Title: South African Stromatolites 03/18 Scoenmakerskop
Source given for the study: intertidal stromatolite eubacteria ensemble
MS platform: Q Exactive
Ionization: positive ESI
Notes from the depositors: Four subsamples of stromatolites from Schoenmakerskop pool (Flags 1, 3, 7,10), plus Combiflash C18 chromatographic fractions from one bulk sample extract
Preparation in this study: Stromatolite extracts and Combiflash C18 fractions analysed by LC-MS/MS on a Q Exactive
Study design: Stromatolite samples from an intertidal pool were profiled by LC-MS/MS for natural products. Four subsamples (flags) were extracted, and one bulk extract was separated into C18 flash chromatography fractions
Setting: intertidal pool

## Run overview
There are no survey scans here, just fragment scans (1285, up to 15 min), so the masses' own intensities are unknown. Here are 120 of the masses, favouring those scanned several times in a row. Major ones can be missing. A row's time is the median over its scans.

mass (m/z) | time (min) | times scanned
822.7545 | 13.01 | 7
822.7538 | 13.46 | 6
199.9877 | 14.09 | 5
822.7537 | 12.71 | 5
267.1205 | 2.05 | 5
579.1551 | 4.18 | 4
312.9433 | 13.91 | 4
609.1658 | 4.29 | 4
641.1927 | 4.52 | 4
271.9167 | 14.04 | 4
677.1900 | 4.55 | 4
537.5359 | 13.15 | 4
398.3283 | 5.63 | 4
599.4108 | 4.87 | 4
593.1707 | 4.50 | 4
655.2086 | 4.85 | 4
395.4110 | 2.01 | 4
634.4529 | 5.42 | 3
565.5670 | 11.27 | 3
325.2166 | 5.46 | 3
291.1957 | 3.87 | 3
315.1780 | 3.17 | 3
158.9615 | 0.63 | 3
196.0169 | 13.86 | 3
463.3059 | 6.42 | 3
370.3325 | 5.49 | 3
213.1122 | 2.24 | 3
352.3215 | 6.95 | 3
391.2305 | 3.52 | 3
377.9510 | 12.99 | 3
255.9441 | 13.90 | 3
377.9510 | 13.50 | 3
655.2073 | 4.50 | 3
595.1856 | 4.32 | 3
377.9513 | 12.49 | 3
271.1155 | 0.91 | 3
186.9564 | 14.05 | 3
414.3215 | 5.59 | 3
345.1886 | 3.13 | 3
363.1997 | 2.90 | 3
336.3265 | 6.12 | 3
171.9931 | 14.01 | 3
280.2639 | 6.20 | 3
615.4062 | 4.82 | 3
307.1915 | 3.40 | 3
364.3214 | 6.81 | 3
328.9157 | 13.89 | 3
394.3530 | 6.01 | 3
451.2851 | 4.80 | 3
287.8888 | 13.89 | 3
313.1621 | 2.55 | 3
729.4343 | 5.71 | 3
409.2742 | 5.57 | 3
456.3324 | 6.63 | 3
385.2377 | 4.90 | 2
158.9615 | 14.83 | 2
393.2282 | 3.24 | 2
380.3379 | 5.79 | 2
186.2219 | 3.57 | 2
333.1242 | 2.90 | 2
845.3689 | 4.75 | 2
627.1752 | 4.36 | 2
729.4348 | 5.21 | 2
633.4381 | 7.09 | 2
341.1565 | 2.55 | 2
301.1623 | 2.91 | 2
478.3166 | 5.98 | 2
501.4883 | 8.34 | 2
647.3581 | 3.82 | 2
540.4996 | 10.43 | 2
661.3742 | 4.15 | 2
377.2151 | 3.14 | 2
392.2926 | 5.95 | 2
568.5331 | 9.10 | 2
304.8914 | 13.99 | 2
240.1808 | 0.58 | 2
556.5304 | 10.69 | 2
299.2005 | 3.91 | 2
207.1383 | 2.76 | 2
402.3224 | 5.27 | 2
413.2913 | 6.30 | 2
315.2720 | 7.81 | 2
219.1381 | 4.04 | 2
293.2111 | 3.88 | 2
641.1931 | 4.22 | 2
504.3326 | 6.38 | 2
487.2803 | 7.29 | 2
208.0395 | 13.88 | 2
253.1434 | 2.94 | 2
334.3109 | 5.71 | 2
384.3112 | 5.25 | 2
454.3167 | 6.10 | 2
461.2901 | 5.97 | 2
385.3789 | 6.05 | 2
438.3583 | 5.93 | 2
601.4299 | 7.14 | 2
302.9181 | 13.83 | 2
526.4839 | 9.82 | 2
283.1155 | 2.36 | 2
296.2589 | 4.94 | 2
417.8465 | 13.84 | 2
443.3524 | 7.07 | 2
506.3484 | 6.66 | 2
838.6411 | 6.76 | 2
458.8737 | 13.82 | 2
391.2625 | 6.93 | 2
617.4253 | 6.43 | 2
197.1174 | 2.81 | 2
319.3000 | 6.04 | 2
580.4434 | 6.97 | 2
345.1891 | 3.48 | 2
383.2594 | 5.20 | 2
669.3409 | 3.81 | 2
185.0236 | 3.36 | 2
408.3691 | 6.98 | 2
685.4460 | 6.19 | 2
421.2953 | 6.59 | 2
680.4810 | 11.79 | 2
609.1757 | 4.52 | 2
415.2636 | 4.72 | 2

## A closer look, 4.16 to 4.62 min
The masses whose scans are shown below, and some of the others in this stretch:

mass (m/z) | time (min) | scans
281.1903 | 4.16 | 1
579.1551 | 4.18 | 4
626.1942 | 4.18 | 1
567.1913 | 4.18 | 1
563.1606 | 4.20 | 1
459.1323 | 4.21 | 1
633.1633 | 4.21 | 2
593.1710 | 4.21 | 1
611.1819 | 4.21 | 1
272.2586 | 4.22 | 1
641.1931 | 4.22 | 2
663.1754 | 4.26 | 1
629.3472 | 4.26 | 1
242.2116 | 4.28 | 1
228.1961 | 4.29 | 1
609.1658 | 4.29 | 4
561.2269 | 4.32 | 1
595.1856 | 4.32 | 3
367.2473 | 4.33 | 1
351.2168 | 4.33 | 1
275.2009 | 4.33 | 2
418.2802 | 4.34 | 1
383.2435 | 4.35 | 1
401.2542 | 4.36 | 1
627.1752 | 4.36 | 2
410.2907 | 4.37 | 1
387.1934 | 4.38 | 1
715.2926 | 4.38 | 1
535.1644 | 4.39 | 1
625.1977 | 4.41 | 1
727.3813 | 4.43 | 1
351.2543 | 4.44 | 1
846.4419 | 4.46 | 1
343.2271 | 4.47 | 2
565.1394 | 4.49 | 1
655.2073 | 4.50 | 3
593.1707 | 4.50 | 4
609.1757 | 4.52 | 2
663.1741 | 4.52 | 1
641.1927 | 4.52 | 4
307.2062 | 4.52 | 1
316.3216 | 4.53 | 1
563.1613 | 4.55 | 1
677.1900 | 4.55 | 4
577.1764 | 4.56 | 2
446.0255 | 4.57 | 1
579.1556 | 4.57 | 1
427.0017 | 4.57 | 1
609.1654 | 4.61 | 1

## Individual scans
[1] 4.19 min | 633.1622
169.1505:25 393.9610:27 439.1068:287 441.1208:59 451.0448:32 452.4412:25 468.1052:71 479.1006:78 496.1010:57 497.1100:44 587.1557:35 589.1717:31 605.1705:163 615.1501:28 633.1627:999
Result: Losses from the precursor: CO2 to 589.1717, CH2O2 to 587.1557. No formula scored well. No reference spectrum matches.

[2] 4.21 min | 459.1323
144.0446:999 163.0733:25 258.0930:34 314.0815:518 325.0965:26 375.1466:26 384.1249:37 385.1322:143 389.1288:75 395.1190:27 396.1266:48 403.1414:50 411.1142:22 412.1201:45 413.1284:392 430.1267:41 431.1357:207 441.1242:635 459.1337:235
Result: Formula only (level 4): ion C19H17F2N8O4+; adduct uncertain.
Peak formulas, by exact mass:
459.1337: C19H17F2N8O4+ precursor
441.1242: C19H15F2N8O3+ (loss of H2O)
413.1284: C18H15F2N8O2+ (loss of CH2O2)
385.1322: C17H15F2N8O+ (loss of C2H2O3)
144.0446: C9H6NO+

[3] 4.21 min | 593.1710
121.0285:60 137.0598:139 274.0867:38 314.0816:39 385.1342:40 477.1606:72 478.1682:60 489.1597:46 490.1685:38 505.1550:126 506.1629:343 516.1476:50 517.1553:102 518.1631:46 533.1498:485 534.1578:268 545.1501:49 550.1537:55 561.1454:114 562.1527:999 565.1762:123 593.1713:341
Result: Best ion formula, uncertain: C37H25N2O6+. This scan alone may not settle the call. (p = 0.75).
Peak formulas, by exact mass:
593.1713: C37H25N2O6+ precursor
565.1762: C36H25N2O5+ (loss of CO)
562.1527: C36H22N2O5+•
561.1454: C36H21N2O5+ (loss of CH4O)
545.1501: C36H21N2O4+ (loss of CH4O2)
534.1578: C35H22N2O4+•
533.1498: C35H21N2O4+ (loss of C2H4O2)
517.1553: C35H21N2O3+ (loss of C2H4O3)
505.1550: C34H21N2O3+ (loss of C3H4O3)
489.1597: C34H21N2O2+ (loss of C3H4O4)
477.1606: C33H21N2O2+ (loss of C4H4O4)
385.1342: C27H17N2O+
137.0598: C8H9O2+
121.0285: C7H5O2+

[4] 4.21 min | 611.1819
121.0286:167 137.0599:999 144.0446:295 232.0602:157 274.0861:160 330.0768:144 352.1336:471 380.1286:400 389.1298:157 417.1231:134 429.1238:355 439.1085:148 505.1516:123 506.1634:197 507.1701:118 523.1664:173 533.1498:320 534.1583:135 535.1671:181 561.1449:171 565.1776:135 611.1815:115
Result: Losses from the precursor: CH2O2 to 565.1776. Formula candidates: C37H27N2O7+, score 0.24. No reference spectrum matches.

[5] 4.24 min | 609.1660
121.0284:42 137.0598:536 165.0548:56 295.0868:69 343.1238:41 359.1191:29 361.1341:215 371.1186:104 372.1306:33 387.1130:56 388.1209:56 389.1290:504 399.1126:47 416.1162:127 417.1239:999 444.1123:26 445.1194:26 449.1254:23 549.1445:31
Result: Formula candidates: C37H25N2O7+, score 0.17. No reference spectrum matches.

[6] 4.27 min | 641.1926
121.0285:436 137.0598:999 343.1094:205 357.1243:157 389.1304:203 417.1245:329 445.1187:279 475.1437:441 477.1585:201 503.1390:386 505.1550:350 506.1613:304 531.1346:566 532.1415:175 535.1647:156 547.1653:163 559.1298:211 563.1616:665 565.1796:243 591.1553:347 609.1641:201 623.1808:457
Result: Losses from the precursor: H2O to 623.1808. Formula candidates: C25H37O19+, score 0.78; C38H29N2O8+, score 0.15. If right, neutral C25H36O19, [M+H]+. Assuming C25H37O19+: peaks explained: 623.1808 C25H35O18+, 609.1641 C24H33O18+, 591.1553 C24H31O17+, 565.1796 C23H33O16+, 563.1616 C23H31O16+, 559.1298 C23H27O16+, 547.1653 C23H31O15+, 535.1647 C22H31O15+, 531.1346 C22H27O15+, 505.1550 C21H29O14+, 503.1390 C21H27O14+, 475.1437 C20H27O13+, 445.1187 C15H25O15+, 417.1245 C14H25O14+, 389.1304 C13H25O13+, 137.0598 C8H9O2+, 121.0285 C7H5O2+. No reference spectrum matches.

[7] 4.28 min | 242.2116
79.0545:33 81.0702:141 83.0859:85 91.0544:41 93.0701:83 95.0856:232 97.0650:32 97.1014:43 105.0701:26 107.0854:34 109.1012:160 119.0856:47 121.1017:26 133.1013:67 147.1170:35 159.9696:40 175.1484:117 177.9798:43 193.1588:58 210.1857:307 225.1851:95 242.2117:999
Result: Ion formula C14H28NO2+; adduct and structure open. (p = 1.00).
Peak formulas, by exact mass:
242.2117: C14H28NO2+ precursor
225.1851: C14H25O2+ (loss of NH3)
210.1857: C13H24NO+ (loss of CH4O)
193.1588: C13H21O+
175.1484: C13H19+
147.1170: C11H15+
133.1013: C10H13+
121.1017: C9H13+
119.0856: C9H11+
109.1012: C8H13+ (loss of C6H15NO2)
107.0854: C8H11+
105.0701: C8H9+
97.1014: C7H13+ (loss of C7H15NO2)
97.0650: C6H9O+ (loss of C8H19NO)
95.0856: C7H11+ (loss of C7H17NO2)
93.0701: C7H9+
91.0544: C7H7+
83.0859: C6H11+ (loss of C8H17NO2)
81.0702: C6H9+ (loss of C8H19NO2)
79.0545: C6H7+

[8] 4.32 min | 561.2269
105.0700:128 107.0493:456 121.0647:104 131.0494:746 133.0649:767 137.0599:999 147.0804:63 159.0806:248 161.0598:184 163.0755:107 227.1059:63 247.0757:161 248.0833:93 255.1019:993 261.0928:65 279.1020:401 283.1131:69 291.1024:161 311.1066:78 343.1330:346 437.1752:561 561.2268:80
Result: By mass alone: 107.0493 C7H7O+, 105.0700 C8H9+. Formula candidates: C36H33O6+, score 0.43. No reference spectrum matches.

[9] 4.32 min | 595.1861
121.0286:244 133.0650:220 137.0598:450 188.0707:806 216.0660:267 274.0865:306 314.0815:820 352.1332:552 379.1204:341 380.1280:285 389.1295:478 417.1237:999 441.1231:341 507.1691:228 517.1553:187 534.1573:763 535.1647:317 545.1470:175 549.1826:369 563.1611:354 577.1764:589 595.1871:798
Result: Ion C37H27N2O6+, likely [M+H]+ of C37H26N2O6; structure open. (p = 0.85).
Peak formulas, by exact mass:
595.1871: C37H27N2O6+ precursor
577.1764: C37H25N2O5+ (loss of H2O)
563.1611: C36H23N2O5+ (loss of CH4O)
549.1826: C36H25N2O4+ (loss of CH2O2)
535.1647: C35H23N2O4+ (loss of C2H4O2)
534.1573: C35H22N2O4+•
517.1553: C35H21N2O3+ (loss of C2H6O3)
507.1691: C34H23N2O3+ (loss of C3H4O3)
441.1231: C29H17N2O3+ (loss of C8H10O3)
417.1237: C27H17N2O3+ (loss of C10H10O3)
389.1295: C26H17N2O2+
380.1280: C25H18NO3+
379.1204: C25H17NO3+•
352.1332: C24H18NO2+
314.0815: C20H12NO3+
274.0865: C18H12NO2+
216.0660: C12H10NO3+
188.0707: C11H10NO2+
137.0598: C8H9O2+
133.0650: C9H9O+
121.0286: C7H5O2+

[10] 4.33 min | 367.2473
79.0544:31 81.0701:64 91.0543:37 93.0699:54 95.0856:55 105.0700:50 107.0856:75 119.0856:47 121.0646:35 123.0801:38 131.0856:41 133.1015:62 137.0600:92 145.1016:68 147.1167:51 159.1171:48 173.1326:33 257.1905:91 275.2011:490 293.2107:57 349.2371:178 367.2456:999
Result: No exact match. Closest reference: FA 18:2;O3 ([M+H-H2O]+ 311.2217), shifted by +56.0262 (+C3H4O). That gives C21H35O5+. The link is tentative.
Peak formulas, by exact mass:
367.2456: C21H35O5+ precursor
349.2371: C21H33O4+ (loss of H2O)
293.2107: C18H29O3+ (loss of C3H6O2)
275.2011: C18H27O2+ (loss of C3H8O3)
257.1905: C18H25O+
173.1326: C13H17+ (loss of C8H18O5)
159.1171: C12H15+
147.1167: C11H15+
145.1016: C11H13+
133.1015: C10H13+
131.0856: C10H11+
123.0801: C8H11O+
119.0856: C9H11+
107.0856: C8H11+
105.0700: C8H9+
95.0856: C7H11+
93.0699: C7H9+
91.0543: C7H7+
81.0701: C6H9+
79.0544: C6H7+

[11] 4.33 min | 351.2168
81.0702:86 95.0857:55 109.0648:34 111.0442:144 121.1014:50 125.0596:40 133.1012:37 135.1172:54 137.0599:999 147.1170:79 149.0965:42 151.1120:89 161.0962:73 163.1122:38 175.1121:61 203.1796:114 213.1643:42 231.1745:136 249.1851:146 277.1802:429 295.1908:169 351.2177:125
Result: Ion formula C20H31O5+; adduct and structure open. (p = 0.99).
Peak formulas, by exact mass:
351.2177: C20H31O5+ precursor
295.1908: C17H27O4+ (loss of C3H4O)
277.1802: C17H25O3+ (loss of C3H6O2)
249.1851: C16H25O2+ (loss of C4H6O3)
231.1745: C16H23O+ (loss of C4H8O4)
213.1643: C16H21+ (loss of C4H10O5)
203.1796: C15H23+ (loss of C5H8O5)
175.1121: C12H15O+ (loss of C8H16O4)
161.0962: C11H13O+ (loss of C9H18O4)
151.1120: C10H15O+
149.0965: C10H13O+
147.1170: C11H15+
137.0599: C8H9O2+
135.1172: C10H15+
121.1014: C9H13+
111.0442: C6H7O2+
95.0857: C7H11+
81.0702: C6H9+

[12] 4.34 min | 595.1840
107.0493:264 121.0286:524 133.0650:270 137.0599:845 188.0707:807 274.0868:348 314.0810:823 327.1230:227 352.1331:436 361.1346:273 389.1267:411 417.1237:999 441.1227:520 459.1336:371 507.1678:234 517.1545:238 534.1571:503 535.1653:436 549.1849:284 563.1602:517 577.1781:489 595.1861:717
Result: Ion C37H27N2O6+, likely [M+H]+ of C37H26N2O6; structure open. (p = 0.85).
Peak formulas, by exact mass:
595.1861: C37H27N2O6+ precursor
577.1781: C37H25N2O5+ (loss of H2O)
563.1602: C36H23N2O5+ (loss of CH4O)
535.1653: C35H23N2O4+ (loss of C2H4O2)
534.1571: C35H22N2O4+•
517.1545: C35H21N2O3+ (loss of C2H6O3)
459.1336: C29H19N2O4+ (loss of C8H8O2)
441.1227: C29H17N2O3+ (loss of C8H10O3)
417.1237: C27H17N2O3+ (loss of C10H10O3)
389.1267: C23H19NO5+•
361.1346: C25H17N2O+
352.1331: C24H18NO2+
314.0810: C20H12NO3+
274.0868: C18H12NO2+
188.0707: C11H10NO2+
137.0599: C8H9O2+
133.0650: C9H9O+
121.0286: C7H5O2+
107.0493: C7H7O+

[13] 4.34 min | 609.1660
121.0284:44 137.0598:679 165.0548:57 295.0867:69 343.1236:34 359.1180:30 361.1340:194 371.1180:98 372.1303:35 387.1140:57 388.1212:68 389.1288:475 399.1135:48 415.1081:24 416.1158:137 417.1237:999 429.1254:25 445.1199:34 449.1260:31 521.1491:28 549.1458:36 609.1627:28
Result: Formula candidates: C37H25N2O7+, score 0.19. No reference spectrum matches.

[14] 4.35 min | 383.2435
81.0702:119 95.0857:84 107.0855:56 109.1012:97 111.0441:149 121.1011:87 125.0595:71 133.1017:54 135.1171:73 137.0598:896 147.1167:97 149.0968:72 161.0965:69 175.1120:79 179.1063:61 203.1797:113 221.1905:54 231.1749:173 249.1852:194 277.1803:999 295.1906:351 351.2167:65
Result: Ion C21H35O6+, likely [M+H]+ of C21H34O6; structure open. (p = 0.80).
Peak formulas, by exact mass:
351.2167: C20H31O5+ (loss of CH4O)
295.1906: C17H27O4+ (loss of C4H8O2)
277.1803: C17H25O3+ (loss of C4H10O3)
249.1852: C16H25O2+ (loss of C5H10O4)
231.1749: C16H23O+ (loss of C5H12O5)
221.1905: C15H25O+ (loss of C6H10O5)
203.1797: C15H23+ (loss of C6H12O6)
179.1063: C11H15O2+
175.1120: C12H15O+
161.0965: C11H13O+
149.0968: C10H13O+
147.1167: C11H15+
137.0598: C8H9O2+
135.1171: C10H15+
133.1017: C10H13+
125.0595: C7H9O2+
121.1011: C9H13+
111.0441: C6H7O2+
109.1012: C8H13+
107.0855: C8H11+
95.0857: C7H11+
81.0702: C6H9+

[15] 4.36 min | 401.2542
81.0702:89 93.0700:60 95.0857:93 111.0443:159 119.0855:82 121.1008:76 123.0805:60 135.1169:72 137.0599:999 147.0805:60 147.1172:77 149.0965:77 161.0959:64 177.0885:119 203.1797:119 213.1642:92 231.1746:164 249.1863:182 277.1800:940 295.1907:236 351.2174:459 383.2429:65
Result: Best ion formula, uncertain: C21H37O7+. This ion alone may not settle the call. (p = 0.83).
Peak formulas, by exact mass:
383.2429: C21H35O6+ (loss of H2O)
351.2174: C20H31O5+
295.1907: C17H27O4+ (loss of C4H10O3)
249.1863: C16H25O2+ (loss of C5H12O5)
213.1642: C16H21+
203.1797: C15H23+ (loss of C6H14O7)
161.0959: C11H13O+
149.0965: C10H13O+
147.1172: C11H15+
147.0805: C10H11O+
137.0599: C8H9O2+
135.1169: C10H15+
123.0805: C8H11O+
121.1008: C9H13+
119.0855: C9H11+
111.0443: C6H7O2+
95.0857: C7H11+
93.0700: C7H9+
81.0702: C6H9+

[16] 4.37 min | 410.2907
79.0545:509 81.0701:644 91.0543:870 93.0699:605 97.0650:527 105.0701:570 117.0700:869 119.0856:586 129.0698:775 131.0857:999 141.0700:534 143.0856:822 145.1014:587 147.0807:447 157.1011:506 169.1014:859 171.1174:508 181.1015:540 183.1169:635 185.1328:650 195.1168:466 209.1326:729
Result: Ion formula C23H40NO5+; adduct and structure open. (p = 1.00).
Peak formulas, by exact mass:
209.1326: C16H17+
195.1168: C15H15+
185.1328: C14H17+
183.1169: C14H15+
181.1015: C14H13+
171.1174: C13H15+
169.1014: C13H13+
157.1011: C12H13+
147.0807: C10H11O+
145.1014: C11H13+
143.0856: C11H11+
141.0700: C11H9+
131.0857: C10H11+
129.0698: C10H9+
119.0856: C9H11+
117.0700: C9H9+
105.0701: C8H9+
97.0650: C6H9O+
93.0699: C7H9+
91.0543: C7H7+
81.0701: C6H9+
79.0545: C6H7+

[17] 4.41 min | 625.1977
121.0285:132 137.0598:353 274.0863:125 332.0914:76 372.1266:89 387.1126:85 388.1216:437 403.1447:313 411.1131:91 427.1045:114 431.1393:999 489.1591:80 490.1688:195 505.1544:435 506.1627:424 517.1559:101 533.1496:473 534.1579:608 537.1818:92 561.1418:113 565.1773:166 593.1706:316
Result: Ion C38H29N2O7+, likely [M+H]+ of C38H28N2O7; structure open. (p = 0.91).
Peak formulas, by exact mass:
593.1706: C37H25N2O6+ (loss of CH4O)
565.1773: C36H25N2O5+ (loss of C2H4O2)
537.1818: C35H25N2O4+ (loss of C3H4O3)
533.1496: C35H21N2O4+ (loss of C3H8O3)
517.1559: C35H21N2O3+ (loss of C3H8O4)
505.1544: C34H21N2O3+ (loss of C4H8O4)
490.1688: C34H22N2O2+•
489.1591: C34H21N2O2+ (loss of C4H8O5)
431.1393: C28H19N2O3+ (loss of C10H10O4)
427.1045: C25H17NO6+•
411.1131: C28H15N2O2+
403.1447: C27H19N2O2+
388.1216: C26H16N2O2+•
387.1126: C26H15N2O2+
332.0914: C20H14NO4+
274.0863: C18H12NO2+
137.0598: C8H9O2+
121.0285: C7H5O2+
Ranked candidates for C38H28N2O7 [M+H]+:
COC(c1ccc(O)cc1)C1(OC)C(=O)C(=C2C(=O)C(=Cc3ccc(O)cc3O)c3[nH]c4ccccc4c32)c2c1[nH]c1ccccc21 (in silico): 0.11
COC(c1ccc(O)cc1)C1(OC)C(=O)C(=C2C(=O)C(=Cc3ccc(O)c(O)c3)c3[nH]c4ccccc4c32)c2c1[nH]c1ccccc21 (in silico): 0.03
other: 0.86

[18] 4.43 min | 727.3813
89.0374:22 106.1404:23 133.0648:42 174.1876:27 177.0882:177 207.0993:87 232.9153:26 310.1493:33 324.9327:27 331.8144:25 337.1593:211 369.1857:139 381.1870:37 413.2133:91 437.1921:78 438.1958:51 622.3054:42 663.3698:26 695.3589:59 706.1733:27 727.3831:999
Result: Formula candidates: C34H60N2NaO11S+, score 0.12. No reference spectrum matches.

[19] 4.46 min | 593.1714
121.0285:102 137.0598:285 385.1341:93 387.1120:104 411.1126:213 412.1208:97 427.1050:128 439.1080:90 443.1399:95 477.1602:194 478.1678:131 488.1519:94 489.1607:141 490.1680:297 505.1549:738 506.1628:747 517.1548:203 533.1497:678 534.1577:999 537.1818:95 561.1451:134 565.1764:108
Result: Best ion formula, uncertain: C37H25N2O6+. (p = 0.77).
Peak formulas, by exact mass:
565.1764: C36H25N2O5+ (loss of CO)
561.1451: C36H21N2O5+ (loss of CH4O)
537.1818: C35H25N2O4+ (loss of C2O2)
534.1577: C35H22N2O4+•
533.1497: C35H21N2O4+ (loss of C2H4O2)
517.1548: C35H21N2O3+ (loss of C2H4O3)
505.1549: C34H21N2O3+ (loss of C3H4O3)
489.1607: C34H21N2O2+ (loss of C3H4O4)
478.1678: C33H22N2O2+•
477.1602: C33H21N2O2+ (loss of C4H4O4)
443.1399: C29H19N2O3+ (loss of C8H6O3)
439.1080: C29H15N2O3+ (loss of C8H10O3)
427.1050: C25H17NO6+•
411.1126: C28H15N2O2+ (loss of C9H10O4)
387.1120: C26H15N2O2+
385.1341: C27H17N2O+
137.0598: C8H9O2+
121.0285: C7H5O2+

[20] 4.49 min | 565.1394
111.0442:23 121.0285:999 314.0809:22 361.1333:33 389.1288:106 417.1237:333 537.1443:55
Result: Formula candidates: C35H21N2O6+, score 0.17. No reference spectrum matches.

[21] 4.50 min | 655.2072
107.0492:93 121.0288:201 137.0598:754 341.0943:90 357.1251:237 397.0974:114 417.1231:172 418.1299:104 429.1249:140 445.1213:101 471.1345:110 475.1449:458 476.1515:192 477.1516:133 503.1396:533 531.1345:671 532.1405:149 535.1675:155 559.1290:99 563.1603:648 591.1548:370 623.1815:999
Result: Ion C39H31N2O8+, likely [M+H]+ of C39H30N2O8; structure open. (p = 0.96).
Peak formulas, by exact mass:
623.1815: C38H27N2O7+ (loss of CH4O)
591.1548: C37H23N2O6+
563.1603: C36H23N2O5+ (loss of C3H8O3)
559.1290: C36H19N2O5+
535.1675: C35H23N2O4+ (loss of C4H8O4)
531.1345: C32H21NO7+•
503.1396: C34H19N2O3+ (loss of C5H12O5)
476.1515: C30H22NO5+ (loss of C9H9NO3)
475.1449: C33H19N2O2+ (loss of C6H12O6)
471.1345: C30H19N2O4+ (loss of C9H12O4)
445.1213: C33H17O2+
429.1249: C28H17N2O3+
418.1299: C24H20NO6+
417.1231: C27H17N2O3+
357.1251: C22H17N2O3+
137.0598: C8H9O2+
121.0288: C7H5O2+
107.0492: C7H7O+

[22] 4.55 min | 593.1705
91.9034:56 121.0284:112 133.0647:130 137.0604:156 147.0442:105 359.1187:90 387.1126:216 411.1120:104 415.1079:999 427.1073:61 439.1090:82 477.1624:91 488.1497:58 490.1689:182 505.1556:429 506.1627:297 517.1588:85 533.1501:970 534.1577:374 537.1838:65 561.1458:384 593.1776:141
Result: Best ion formula, uncertain: C37H25N2O6+. (p = 0.77).
Peak formulas, by exact mass:
593.1776: C37H25N2O6+ precursor
561.1458: C36H21N2O5+ (loss of CH4O)
537.1838: C35H25N2O4+ (loss of C2O2)
534.1577: C35H22N2O4+•
533.1501: C35H21N2O4+ (loss of C2H4O2)
505.1556: C34H21N2O3+ (loss of C3H4O3)
490.1689: C34H22N2O2+•
488.1497: C31H22NO5+ (loss of C6H3NO)
477.1624: C33H21N2O2+ (loss of C4H4O4)
439.1090: C29H15N2O3+ (loss of C8H10O3)
427.1073: C28H15N2O3+ (loss of C9H10O3)
415.1079: C27H15N2O3+ (loss of C10H10O3)
411.1120: C28H15N2O2+ (loss of C9H10O4)
387.1126: C26H15N2O2+
359.1187: C25H15N2O+
147.0442: C9H7O2+
137.0604: C8H9O2+
133.0647: C9H9O+
121.0284: C7H5O2+

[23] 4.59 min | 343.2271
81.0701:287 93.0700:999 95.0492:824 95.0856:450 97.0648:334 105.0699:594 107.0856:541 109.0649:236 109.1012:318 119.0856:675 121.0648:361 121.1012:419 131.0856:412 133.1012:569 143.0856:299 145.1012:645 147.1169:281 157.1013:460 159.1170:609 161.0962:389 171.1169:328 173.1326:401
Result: Ion formula C22H31O3+; adduct and structure open. (p = 1.00).
Peak formulas, by exact mass:
173.1326: C13H17+ (loss of C9H14O3)
171.1169: C13H15+ (loss of C9H16O3)
161.0962: C11H13O+ (loss of C11H18O2)
159.1170: C12H15+ (loss of C10H16O3)
157.1013: C12H13+ (loss of C10H18O3)
147.1169: C11H15+ (loss of C11H16O3)
145.1012: C11H13+ (loss of C11H18O3)
143.0856: C11H11+
133.1012: C10H13+
131.0856: C10H11+
121.1012: C9H13+
121.0648: C8H9O+
119.0856: C9H11+
109.1012: C8H13+
109.0649: C7H9O+
107.0856: C8H11+
105.0699: C8H9+
97.0648: C6H9O+
95.0856: C7H11+
95.0492: C6H7O+
93.0700: C7H9+
81.0701: C6H9+

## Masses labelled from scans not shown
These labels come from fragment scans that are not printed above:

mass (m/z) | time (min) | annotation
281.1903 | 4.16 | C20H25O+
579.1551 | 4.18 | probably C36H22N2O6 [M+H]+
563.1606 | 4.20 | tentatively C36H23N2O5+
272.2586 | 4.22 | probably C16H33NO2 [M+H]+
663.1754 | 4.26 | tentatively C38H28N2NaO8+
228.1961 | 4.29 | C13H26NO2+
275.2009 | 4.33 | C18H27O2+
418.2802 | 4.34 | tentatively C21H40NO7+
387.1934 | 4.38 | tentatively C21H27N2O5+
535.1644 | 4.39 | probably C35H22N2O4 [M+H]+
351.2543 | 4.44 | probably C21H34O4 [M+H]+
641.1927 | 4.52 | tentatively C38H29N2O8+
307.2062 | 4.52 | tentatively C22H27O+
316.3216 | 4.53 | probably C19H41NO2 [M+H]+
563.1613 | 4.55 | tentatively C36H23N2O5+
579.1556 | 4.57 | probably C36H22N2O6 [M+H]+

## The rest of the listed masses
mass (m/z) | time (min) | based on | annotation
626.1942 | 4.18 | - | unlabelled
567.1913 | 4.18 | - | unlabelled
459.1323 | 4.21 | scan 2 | C19H17F2N8O4+
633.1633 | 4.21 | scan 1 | unlabelled
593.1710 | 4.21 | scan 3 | tentatively C37H25N2O6+
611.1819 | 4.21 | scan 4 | unlabelled
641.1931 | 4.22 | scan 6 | unlabelled
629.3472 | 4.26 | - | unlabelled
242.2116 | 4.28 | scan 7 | C14H28NO2+
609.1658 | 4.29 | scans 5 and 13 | unlabelled
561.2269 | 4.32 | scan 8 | unlabelled
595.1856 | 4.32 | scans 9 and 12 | probably C37H26N2O6 [M+H]+
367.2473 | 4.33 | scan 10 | C21H35O5+
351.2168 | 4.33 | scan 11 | C20H31O5+
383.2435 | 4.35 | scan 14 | probably C21H34O6 [M+H]+
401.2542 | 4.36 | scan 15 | tentatively C21H37O7+
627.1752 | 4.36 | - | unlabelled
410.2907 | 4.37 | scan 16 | C23H40NO5+
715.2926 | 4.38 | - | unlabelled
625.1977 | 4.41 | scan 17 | probably C38H28N2O7 [M+H]+
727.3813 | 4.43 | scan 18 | unlabelled
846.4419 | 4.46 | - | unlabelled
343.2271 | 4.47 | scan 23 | C22H31O3+
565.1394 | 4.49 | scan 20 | unlabelled
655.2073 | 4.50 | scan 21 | probably C39H30N2O8 [M+H]+
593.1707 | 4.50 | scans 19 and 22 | tentatively C37H25N2O6+
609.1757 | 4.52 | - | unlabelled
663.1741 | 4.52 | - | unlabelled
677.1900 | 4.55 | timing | probably [M+Na]+ of the molecule that gives 655.2073 (C39H30N2O8)
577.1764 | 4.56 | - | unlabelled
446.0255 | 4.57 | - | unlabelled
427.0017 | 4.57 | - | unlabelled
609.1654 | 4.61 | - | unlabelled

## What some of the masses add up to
- At 4.50 min, 2 masses probably come from one molecule, C39H30N2O8: 655.2073 [M+H]+ and 677.1900 [M+Na]+.